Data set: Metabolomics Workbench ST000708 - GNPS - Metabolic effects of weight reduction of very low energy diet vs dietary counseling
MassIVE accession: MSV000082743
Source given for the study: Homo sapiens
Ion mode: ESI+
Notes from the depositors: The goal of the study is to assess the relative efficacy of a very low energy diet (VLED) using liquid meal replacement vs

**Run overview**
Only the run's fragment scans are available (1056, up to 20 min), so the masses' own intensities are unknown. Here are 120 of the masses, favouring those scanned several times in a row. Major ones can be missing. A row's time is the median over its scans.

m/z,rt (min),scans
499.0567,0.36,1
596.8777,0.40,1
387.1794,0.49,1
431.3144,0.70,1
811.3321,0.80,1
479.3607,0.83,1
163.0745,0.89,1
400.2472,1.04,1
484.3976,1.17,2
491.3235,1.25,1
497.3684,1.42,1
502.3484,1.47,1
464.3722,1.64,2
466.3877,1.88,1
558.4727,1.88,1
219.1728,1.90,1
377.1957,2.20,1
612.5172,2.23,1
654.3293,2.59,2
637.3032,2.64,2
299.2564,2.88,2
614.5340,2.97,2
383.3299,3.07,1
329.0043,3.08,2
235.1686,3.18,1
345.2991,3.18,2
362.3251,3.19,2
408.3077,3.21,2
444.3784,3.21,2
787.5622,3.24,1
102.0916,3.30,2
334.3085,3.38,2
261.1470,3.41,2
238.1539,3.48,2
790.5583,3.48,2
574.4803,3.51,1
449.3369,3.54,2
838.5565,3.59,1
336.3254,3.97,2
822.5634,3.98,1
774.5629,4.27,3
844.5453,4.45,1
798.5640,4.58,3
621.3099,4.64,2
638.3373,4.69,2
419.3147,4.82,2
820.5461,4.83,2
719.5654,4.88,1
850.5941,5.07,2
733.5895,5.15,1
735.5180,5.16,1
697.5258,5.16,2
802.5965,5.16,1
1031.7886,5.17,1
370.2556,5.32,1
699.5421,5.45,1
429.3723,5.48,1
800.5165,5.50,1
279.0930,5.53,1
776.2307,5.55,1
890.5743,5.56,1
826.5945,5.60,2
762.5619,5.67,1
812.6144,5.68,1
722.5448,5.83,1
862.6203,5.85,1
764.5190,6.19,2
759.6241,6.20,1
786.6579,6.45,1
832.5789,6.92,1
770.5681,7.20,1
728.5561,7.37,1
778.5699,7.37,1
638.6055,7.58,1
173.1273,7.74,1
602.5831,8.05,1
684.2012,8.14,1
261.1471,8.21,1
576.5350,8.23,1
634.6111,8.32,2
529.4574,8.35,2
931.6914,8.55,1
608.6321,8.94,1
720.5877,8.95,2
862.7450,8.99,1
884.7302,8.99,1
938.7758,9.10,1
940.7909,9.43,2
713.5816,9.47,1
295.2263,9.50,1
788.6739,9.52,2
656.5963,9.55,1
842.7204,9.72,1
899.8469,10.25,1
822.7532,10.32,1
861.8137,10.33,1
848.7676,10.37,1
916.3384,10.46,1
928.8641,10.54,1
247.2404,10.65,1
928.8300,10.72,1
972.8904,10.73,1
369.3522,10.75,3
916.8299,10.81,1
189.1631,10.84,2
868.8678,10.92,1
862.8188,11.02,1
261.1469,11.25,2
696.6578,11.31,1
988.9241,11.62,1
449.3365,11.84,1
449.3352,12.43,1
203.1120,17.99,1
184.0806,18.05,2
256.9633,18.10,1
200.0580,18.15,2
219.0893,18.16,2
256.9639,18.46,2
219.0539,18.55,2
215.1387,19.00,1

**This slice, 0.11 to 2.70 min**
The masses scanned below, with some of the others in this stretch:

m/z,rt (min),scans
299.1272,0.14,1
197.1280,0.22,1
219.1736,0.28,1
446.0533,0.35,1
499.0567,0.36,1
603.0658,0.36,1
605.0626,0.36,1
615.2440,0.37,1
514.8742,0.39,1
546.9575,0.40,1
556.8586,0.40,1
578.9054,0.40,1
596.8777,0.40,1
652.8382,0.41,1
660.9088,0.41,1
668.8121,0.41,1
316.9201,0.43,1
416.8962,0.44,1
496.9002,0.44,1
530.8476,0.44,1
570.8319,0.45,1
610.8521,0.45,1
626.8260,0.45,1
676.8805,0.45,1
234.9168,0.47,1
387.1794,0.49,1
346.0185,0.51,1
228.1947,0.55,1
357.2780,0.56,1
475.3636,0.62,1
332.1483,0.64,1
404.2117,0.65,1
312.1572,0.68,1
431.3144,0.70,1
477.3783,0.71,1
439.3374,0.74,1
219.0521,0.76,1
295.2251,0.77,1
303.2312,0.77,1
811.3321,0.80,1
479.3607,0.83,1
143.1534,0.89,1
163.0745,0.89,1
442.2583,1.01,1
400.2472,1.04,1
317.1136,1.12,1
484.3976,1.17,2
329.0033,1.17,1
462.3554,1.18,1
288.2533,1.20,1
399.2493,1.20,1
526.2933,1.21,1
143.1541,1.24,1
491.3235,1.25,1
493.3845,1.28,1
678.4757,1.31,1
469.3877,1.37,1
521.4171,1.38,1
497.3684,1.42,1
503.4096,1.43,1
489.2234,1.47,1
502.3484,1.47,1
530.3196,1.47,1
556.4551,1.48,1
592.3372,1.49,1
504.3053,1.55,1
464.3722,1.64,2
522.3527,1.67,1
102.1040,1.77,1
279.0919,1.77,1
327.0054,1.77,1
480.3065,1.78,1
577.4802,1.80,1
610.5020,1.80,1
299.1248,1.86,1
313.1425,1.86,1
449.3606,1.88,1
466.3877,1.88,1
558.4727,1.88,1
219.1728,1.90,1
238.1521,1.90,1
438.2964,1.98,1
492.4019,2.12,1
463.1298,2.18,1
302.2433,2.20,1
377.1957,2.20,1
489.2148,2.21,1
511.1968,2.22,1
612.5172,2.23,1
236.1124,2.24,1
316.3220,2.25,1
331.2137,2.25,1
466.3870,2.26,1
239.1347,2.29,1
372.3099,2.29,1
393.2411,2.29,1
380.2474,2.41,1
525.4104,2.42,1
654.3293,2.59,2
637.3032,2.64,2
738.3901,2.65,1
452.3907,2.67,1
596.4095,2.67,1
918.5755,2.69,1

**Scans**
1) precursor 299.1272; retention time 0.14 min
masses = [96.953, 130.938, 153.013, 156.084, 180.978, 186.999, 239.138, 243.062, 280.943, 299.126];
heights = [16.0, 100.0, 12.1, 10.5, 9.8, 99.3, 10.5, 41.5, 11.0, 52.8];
Ion formula probably C12H28O2PS2+. This scan alone may not settle the call.
Structure candidates for C12H27O2PS2 [M+H]+, most likely first:
  0.19 1-bis(butylsulfanyl)phosphoryloxybutane, CCCCOP(=O)(SCCCC)SCCCC
  0.04 CCCCOP(=O)(SC(C)CC)SC(C)CC (in silico)
  0.77 not listed
Peak assignments:
  299.126 precursor
  243.062 C8H20O2PS2+
  153.013 C4H10O2PS+
  130.938 H4O2PS2+

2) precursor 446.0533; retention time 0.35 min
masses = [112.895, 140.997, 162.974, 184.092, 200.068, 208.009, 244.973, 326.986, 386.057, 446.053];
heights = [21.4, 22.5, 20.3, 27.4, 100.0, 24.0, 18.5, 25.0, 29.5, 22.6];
Candidate ion formulas, none certain: C15H21NNaO9S2+, score 0.12.

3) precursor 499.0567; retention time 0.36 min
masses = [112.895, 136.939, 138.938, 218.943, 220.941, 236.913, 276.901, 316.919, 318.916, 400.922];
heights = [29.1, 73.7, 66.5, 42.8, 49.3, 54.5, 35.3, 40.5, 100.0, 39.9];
Likely inorganic or metal-containing ion.

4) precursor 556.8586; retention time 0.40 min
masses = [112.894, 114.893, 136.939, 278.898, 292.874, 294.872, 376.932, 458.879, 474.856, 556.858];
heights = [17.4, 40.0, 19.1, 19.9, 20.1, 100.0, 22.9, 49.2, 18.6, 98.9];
Likely inorganic or metal-containing ion.

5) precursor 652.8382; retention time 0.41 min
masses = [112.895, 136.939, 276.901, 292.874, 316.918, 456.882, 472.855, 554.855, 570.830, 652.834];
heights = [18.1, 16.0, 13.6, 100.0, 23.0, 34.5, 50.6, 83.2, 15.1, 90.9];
Likely inorganic or metal-containing ion.

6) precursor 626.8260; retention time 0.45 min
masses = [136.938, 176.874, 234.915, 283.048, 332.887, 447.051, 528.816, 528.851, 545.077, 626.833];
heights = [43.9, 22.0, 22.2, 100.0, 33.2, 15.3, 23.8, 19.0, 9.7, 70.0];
Likely inorganic or metal-containing ion.

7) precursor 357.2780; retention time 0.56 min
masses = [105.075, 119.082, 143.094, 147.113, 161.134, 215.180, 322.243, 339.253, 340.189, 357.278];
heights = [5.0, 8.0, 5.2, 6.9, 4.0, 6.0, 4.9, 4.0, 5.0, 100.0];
Ion formula probably C24H37O2+.

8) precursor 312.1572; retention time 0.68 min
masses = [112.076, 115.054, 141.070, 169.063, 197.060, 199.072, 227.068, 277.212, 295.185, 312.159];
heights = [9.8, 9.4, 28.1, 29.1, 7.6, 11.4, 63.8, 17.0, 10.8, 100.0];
Tentatively Piperettine, O=C(C=CC=CC=Cc1ccc2c(c1)OCO2)N1CCCCC1 (C19H21NO3, [M+H]+). This scan alone may not settle the call.
Structure candidates for C19H21NO3 [M+H]+, most likely first:
  0.52 Piperettine, O=C(C=CC=CC=Cc1ccc2c(c1)OCO2)N1CCCCC1
  0.48 not listed
Peak assignments:
  312.159 precursor
  227.068 C14H11O3+
  141.070 C11H9+
  115.054 C9H7+
  112.076 C6H10NO+

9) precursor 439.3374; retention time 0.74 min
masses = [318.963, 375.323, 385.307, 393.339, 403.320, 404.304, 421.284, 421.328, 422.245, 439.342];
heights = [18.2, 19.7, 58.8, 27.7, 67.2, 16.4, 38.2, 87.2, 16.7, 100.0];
Neutral losses: H2O to 421.328, 3 H2O to 385.307, CH2O2 + H2O to 375.323.

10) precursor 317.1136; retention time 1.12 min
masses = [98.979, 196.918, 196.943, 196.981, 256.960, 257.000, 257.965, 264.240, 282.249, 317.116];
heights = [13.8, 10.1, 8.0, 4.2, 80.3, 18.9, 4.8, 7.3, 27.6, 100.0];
Ion formula probably C16H22KO4+. Another ion of the same compound would help confirm this.

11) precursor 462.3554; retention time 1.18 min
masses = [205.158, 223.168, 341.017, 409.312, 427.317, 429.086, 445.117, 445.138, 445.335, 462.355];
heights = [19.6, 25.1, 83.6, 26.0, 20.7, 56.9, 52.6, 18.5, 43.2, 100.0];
Ion formula probably C28H48NO4+. This scan alone may not settle the call.

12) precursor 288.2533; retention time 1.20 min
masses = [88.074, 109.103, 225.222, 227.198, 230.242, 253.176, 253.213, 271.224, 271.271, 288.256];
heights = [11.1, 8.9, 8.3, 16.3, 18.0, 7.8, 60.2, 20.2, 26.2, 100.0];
Not annotated.

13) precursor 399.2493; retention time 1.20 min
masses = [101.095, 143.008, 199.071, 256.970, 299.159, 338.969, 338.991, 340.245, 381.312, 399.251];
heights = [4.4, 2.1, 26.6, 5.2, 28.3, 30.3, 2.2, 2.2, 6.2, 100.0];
Ion formula C18H40O7P+; adduct and structure open. This scan alone may not settle the call.

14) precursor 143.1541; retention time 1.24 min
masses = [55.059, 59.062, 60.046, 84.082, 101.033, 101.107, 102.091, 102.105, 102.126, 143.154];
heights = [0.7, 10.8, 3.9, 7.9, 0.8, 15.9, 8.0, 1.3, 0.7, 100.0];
Ion formula probably C8H19N2+. Another ion of the same compound would help confirm this.

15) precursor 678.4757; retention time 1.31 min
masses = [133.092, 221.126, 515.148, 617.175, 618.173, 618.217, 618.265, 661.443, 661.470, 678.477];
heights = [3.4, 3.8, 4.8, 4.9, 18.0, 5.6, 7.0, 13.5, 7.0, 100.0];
Ion formula probably C35H68NO11+. This scan alone may not settle the call.

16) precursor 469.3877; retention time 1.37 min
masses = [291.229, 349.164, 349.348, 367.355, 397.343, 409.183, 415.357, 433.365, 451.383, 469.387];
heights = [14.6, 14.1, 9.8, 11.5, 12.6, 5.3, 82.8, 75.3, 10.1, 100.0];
Likely formula C28H52O5 ([M+H]+, ion C28H53O5+).
Peak assignments:
  469.387 precursor
  433.365 C28H49O3+
  415.357 C28H47O2+
  397.343 C28H45O+
  367.355 C24H47O2+

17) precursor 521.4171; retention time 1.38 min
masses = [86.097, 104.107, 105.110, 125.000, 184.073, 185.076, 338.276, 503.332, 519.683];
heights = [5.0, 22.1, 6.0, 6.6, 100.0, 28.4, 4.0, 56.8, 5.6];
By mass alone: 104.107 C5H14NO+, 86.097 C5H12N+. Commonly read as 104.107 (choline), though other structures fit.

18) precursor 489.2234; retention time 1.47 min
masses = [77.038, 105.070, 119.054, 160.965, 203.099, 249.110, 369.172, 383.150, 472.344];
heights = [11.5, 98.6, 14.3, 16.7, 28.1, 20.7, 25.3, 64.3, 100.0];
By mass alone: 105.070 C8H9+, 77.038 C6H5+.

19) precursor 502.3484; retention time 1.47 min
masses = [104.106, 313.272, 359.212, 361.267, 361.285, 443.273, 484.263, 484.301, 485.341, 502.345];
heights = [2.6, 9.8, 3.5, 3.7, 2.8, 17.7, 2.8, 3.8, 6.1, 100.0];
Neutral losses: C3H9N to 443.273. By mass alone: 104.106 C5H14NO+.

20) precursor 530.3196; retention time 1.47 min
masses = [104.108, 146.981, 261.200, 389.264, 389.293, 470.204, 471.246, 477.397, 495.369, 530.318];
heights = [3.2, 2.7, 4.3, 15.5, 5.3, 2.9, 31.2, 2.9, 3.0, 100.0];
Ion formula C25H50NNaO7P+; adduct and structure open. Class: Glycerophospholipids.
Peak assignments:
  530.318 precursor
  471.246 C22H41NaO7P+
  146.981 C2H5NaO4P+

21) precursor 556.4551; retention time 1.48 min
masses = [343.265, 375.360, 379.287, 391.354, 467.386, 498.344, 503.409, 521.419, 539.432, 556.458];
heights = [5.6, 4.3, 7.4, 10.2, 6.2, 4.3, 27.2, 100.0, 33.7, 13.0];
Ion formula probably C32H62NO6+.
Structure candidates for C32H58O6 [M+NH4]+, most likely first:
  0.34 13,20-dioxodotriacontanedioic acid, O=C(O)CCCCCCCCCCCC(=O)CCCCCCC(=O)CCCCCCCCCCCC(=O)O
  0.66 not listed
Peak assignments:
  556.458 precursor
  539.432 C32H59O6+
  521.419 C32H57O5+
  503.409 C32H55O4+
  467.386 C32H51O2+
  391.354 C26H47O2+
  375.360 C26H47O+

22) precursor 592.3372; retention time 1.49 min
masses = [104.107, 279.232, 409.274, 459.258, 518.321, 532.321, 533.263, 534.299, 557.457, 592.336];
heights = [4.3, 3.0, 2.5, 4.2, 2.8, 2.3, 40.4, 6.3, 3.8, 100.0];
Likely formula C30H52NO7P ([M+Na]+, ion C30H52NNaO7P+). Class: Glycerophospholipids.
Peak assignments:
  592.336 precursor
  533.263 C27H43NaO7P+
  409.274 C27H37O3+
  279.232 C18H31O2+
  104.107 C5H14NO+

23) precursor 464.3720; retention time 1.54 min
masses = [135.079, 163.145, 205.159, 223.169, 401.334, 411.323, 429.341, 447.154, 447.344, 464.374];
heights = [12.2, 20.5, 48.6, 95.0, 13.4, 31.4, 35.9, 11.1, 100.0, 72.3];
Ion formula probably C28H50NO4+. This scan alone may not settle the call.
Peak assignments:
  464.374 precursor
  447.344 C28H47O4+
  411.323 C28H43O2+
  223.169 C14H23O2+
  205.159 C14H21O+
  135.079 C9H11O+

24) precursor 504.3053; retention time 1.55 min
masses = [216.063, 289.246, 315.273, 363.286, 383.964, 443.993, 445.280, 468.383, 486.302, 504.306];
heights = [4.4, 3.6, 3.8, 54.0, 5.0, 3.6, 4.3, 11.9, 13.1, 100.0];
Lipid: LPE 20:3 (C25H46NO7P, [M+H]+). The chain is known only by its carbons and double bonds.
Peak assignments:
  504.306 precursor
  363.286 C23H39O3+
  216.063 C5H15NO6P+

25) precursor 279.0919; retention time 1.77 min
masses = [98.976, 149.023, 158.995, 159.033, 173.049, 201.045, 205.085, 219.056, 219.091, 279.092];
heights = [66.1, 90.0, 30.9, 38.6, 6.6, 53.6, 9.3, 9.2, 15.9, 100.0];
Ion formula C18H16OP+; adduct and structure open. Much of the strong signal is not assigned to this ion.

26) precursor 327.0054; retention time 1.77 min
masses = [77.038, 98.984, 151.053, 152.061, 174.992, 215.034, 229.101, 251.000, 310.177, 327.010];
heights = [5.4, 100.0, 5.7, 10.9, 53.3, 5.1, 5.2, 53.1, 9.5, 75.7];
By mass alone: 77.038 C6H5+. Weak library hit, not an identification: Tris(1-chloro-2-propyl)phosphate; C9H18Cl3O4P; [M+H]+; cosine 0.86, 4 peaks.

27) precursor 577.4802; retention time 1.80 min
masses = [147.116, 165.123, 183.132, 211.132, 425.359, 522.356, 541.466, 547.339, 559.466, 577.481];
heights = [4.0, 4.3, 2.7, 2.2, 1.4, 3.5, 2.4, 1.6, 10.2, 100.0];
Ion formula probably C36H65O5+.

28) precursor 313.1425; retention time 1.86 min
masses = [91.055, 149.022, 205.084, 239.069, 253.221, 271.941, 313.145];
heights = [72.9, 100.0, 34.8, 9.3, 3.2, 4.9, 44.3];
Ion formula C19H21O4+; adduct and structure open.
Peak assignments:
  313.145 precursor
  239.069 C15H11O3+
  205.084 C12H13O3+
  149.022 C8H5O3+
  91.055 C7H7+

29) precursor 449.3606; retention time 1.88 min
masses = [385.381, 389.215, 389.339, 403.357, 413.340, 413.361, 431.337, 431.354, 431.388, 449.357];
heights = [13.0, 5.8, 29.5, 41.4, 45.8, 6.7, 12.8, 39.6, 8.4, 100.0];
Neutral losses: 2 H2O to 413.340, C2H4O2 to 389.339.

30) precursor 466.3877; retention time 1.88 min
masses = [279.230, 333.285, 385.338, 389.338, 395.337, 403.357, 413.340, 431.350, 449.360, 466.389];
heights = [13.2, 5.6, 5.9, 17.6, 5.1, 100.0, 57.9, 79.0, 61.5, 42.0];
Ion formula C28H52NO4+; adduct and structure open.
Peak assignments:
  466.389 precursor
  449.360 C28H49O4+
  431.350 C28H47O3+
  413.340 C28H45O2+
  403.357 C27H47O2+
  389.338 C26H45O2+
  279.230 C18H31O2+

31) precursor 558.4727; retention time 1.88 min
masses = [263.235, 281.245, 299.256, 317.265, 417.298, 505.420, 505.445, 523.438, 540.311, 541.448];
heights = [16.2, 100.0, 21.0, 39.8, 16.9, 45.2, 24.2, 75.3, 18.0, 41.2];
Neutral losses: NH3 to 541.448, H2O + NH3 to 523.438.

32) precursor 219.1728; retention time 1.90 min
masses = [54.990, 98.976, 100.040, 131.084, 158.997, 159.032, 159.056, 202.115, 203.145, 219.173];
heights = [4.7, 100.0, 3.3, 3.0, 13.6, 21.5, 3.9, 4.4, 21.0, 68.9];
Ion formula probably C15H23O+. This spectrum alone may not be enough to confirm it. Much of the strong signal is not assigned to this ion.

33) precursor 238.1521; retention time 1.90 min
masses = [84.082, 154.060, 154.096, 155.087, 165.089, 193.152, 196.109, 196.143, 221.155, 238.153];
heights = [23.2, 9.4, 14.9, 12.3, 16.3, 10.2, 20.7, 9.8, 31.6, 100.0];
Neutral losses: C2H2O to 196.143.

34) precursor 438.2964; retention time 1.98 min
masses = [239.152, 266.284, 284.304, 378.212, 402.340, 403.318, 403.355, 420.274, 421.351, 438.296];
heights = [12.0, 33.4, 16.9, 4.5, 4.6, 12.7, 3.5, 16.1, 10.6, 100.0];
Ion formula probably C21H45NO6P+.

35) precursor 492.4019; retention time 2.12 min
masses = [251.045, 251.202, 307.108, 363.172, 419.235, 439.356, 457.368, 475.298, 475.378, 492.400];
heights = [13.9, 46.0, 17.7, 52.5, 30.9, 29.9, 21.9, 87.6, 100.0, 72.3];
Neutral losses: NH3 to 475.378.

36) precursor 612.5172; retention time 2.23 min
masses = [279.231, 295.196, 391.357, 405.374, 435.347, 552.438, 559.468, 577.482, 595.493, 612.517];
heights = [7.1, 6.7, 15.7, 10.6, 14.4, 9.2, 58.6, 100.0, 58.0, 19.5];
Likely formula C36H66O6 ([M+NH4]+, ion C36H70NO6+).
Peak assignments:
  612.517 precursor
  595.493 C36H67O6+
  577.482 C36H65O5+
  559.468 C36H63O4+
  405.374 C27H49O2+
  391.357 C26H47O2+
  279.231 C18H31O2+

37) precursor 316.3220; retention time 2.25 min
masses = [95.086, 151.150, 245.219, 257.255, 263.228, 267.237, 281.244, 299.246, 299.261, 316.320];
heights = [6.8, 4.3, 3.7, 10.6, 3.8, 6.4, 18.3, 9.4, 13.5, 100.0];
By mass alone: 95.086 C7H11+.

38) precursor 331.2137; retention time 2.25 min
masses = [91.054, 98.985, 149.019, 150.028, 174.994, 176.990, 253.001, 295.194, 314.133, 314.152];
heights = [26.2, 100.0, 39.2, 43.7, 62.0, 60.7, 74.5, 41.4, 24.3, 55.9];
Neutral losses: 2 H2O to 295.194. By mass alone: 91.054 C7H7+. Commonly read as 91.054 (benzyl or tropylium), though other structures fit.

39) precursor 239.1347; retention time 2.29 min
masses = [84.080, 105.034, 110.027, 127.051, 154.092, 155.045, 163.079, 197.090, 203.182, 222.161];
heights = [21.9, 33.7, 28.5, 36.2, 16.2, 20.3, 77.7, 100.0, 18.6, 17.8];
By mass alone: 84.080 C5H10N+. Commonly read as 84.080 (lysine or pipecolate immonium), though other structures fit.

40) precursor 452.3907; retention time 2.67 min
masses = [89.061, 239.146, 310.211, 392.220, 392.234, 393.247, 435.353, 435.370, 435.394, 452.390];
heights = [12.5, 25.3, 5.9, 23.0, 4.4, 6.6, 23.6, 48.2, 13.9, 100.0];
Ion formula C24H54NO6+; adduct and structure open. This scan alone may not settle the call.

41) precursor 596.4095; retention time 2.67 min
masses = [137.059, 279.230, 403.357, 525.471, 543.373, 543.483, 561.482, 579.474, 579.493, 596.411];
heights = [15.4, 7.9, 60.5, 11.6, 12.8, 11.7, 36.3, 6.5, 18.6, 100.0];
Ion formula C33H58NO8+; adduct and structure open.
Peak assignments:
  596.411 precursor
  543.373 C29H53NO8+•
  403.357 C27H47O2+
  279.230 C18H31O2+
  137.059 C8H9O2+

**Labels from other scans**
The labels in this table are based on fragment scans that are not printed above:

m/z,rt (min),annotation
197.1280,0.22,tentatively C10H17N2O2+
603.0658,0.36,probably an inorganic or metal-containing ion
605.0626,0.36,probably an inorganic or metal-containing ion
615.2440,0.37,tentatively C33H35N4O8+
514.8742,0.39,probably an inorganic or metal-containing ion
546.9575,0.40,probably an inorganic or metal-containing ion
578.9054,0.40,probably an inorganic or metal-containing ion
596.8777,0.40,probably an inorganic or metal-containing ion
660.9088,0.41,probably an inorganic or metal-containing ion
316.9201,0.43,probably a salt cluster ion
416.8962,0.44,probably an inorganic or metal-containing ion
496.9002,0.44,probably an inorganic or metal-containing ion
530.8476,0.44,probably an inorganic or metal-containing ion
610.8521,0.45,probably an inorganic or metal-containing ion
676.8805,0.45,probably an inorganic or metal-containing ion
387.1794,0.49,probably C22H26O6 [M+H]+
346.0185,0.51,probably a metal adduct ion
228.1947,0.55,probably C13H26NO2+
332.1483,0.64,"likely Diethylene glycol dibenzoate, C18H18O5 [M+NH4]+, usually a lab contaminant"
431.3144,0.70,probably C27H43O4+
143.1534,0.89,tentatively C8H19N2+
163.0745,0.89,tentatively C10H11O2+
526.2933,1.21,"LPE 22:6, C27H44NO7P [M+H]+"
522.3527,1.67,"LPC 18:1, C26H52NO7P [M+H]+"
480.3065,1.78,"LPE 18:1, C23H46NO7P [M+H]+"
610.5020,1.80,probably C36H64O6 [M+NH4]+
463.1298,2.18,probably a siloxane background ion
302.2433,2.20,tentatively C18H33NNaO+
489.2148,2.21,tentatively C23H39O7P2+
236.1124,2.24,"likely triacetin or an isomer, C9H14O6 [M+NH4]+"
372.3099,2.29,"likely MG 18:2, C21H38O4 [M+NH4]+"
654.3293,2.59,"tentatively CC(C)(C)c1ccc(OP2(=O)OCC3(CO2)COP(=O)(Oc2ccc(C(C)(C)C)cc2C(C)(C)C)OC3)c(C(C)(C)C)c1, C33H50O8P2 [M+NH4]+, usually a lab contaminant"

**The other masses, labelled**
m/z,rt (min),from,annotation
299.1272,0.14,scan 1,tentatively C12H28O2PS2+
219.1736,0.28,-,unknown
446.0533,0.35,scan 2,unknown
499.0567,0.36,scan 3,probably an inorganic or metal-containing ion
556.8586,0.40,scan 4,probably an inorganic or metal-containing ion
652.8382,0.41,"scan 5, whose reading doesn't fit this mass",unknown
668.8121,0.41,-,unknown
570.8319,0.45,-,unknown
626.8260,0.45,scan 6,probably an inorganic or metal-containing ion
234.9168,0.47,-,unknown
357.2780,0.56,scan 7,tentatively C24H37O2+
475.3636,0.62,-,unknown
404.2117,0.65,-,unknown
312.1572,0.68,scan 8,"tentatively Piperettine, C19H21NO3 [M+H]+"
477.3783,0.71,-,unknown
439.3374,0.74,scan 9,unknown
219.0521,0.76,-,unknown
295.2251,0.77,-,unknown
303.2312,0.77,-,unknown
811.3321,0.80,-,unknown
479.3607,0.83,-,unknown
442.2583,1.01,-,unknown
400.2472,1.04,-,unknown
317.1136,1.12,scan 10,tentatively C16H22KO4+
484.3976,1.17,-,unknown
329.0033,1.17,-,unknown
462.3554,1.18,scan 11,tentatively C28H48NO4+
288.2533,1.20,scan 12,unknown
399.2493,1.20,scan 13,probably C18H40O7P+
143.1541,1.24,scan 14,tentatively C8H19N2+
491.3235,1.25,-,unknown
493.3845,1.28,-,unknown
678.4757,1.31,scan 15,tentatively C35H68NO11+
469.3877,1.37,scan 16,probably C28H52O5 [M+H]+
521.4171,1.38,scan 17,unknown
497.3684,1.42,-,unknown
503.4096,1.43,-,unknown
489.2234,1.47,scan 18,unknown
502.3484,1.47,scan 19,unknown
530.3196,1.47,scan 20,C25H50NNaO7P+
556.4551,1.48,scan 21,tentatively C32H62NO6+
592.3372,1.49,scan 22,probably C30H52NO7P [M+Na]+
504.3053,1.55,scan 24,"LPE 20:3, C25H46NO7P [M+H]+"
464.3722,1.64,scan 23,tentatively C28H50NO4+
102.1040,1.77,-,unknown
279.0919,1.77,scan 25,probably C18H16OP+ (the spectrum may be mixed)
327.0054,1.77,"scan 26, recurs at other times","unknown (perhaps background, or a peak's tail)"
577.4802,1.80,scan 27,tentatively C36H65O5+
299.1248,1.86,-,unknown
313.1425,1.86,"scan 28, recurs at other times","C19H21O4+ (perhaps background, or a peak's tail)"
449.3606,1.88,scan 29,unknown
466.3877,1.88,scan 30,C28H52NO4+
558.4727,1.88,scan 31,unknown
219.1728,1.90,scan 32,tentatively C15H23O+ (the spectrum may be mixed)
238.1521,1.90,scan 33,unknown
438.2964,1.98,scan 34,tentatively C21H45NO6P+
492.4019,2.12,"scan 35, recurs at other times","unknown (perhaps background, or a peak's tail)"
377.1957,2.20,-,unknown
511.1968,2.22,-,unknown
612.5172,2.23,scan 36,probably C36H66O6 [M+NH4]+
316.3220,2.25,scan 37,unknown
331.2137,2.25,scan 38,unknown
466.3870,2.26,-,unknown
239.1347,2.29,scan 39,unknown
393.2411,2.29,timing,probably [M+K]+ of the molecule that gives 372.3099 (likely MG 18:2)
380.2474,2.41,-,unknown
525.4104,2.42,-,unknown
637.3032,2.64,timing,"probably [M+H]+ of the molecule that gives 654.3293 (C33H50O8P2), usually a lab contaminant"
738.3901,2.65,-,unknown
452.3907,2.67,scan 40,probably C24H54NO6+
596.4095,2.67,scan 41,C33H58NO8+
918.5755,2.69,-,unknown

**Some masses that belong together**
- At 2.29 min, 2 masses probably come from one molecule, likely MG 18:2 (C21H38O4): 372.3099 [M+NH4]+ and 393.2411 [M+K]+.
- At 2.59 min, 2 masses probably come from one molecule, tentatively CC(C)(C)c1ccc(OP2(=O)OCC3(CO2)COP(=O)(Oc2ccc(C(C)(C)C)cc2C(C)(C)C)OC3)c(C(C)(C)C)c1 (C33H50O8P2), usually a lab contaminant: 654.3293 [M+NH4]+ and 637.3032 [M+H]+.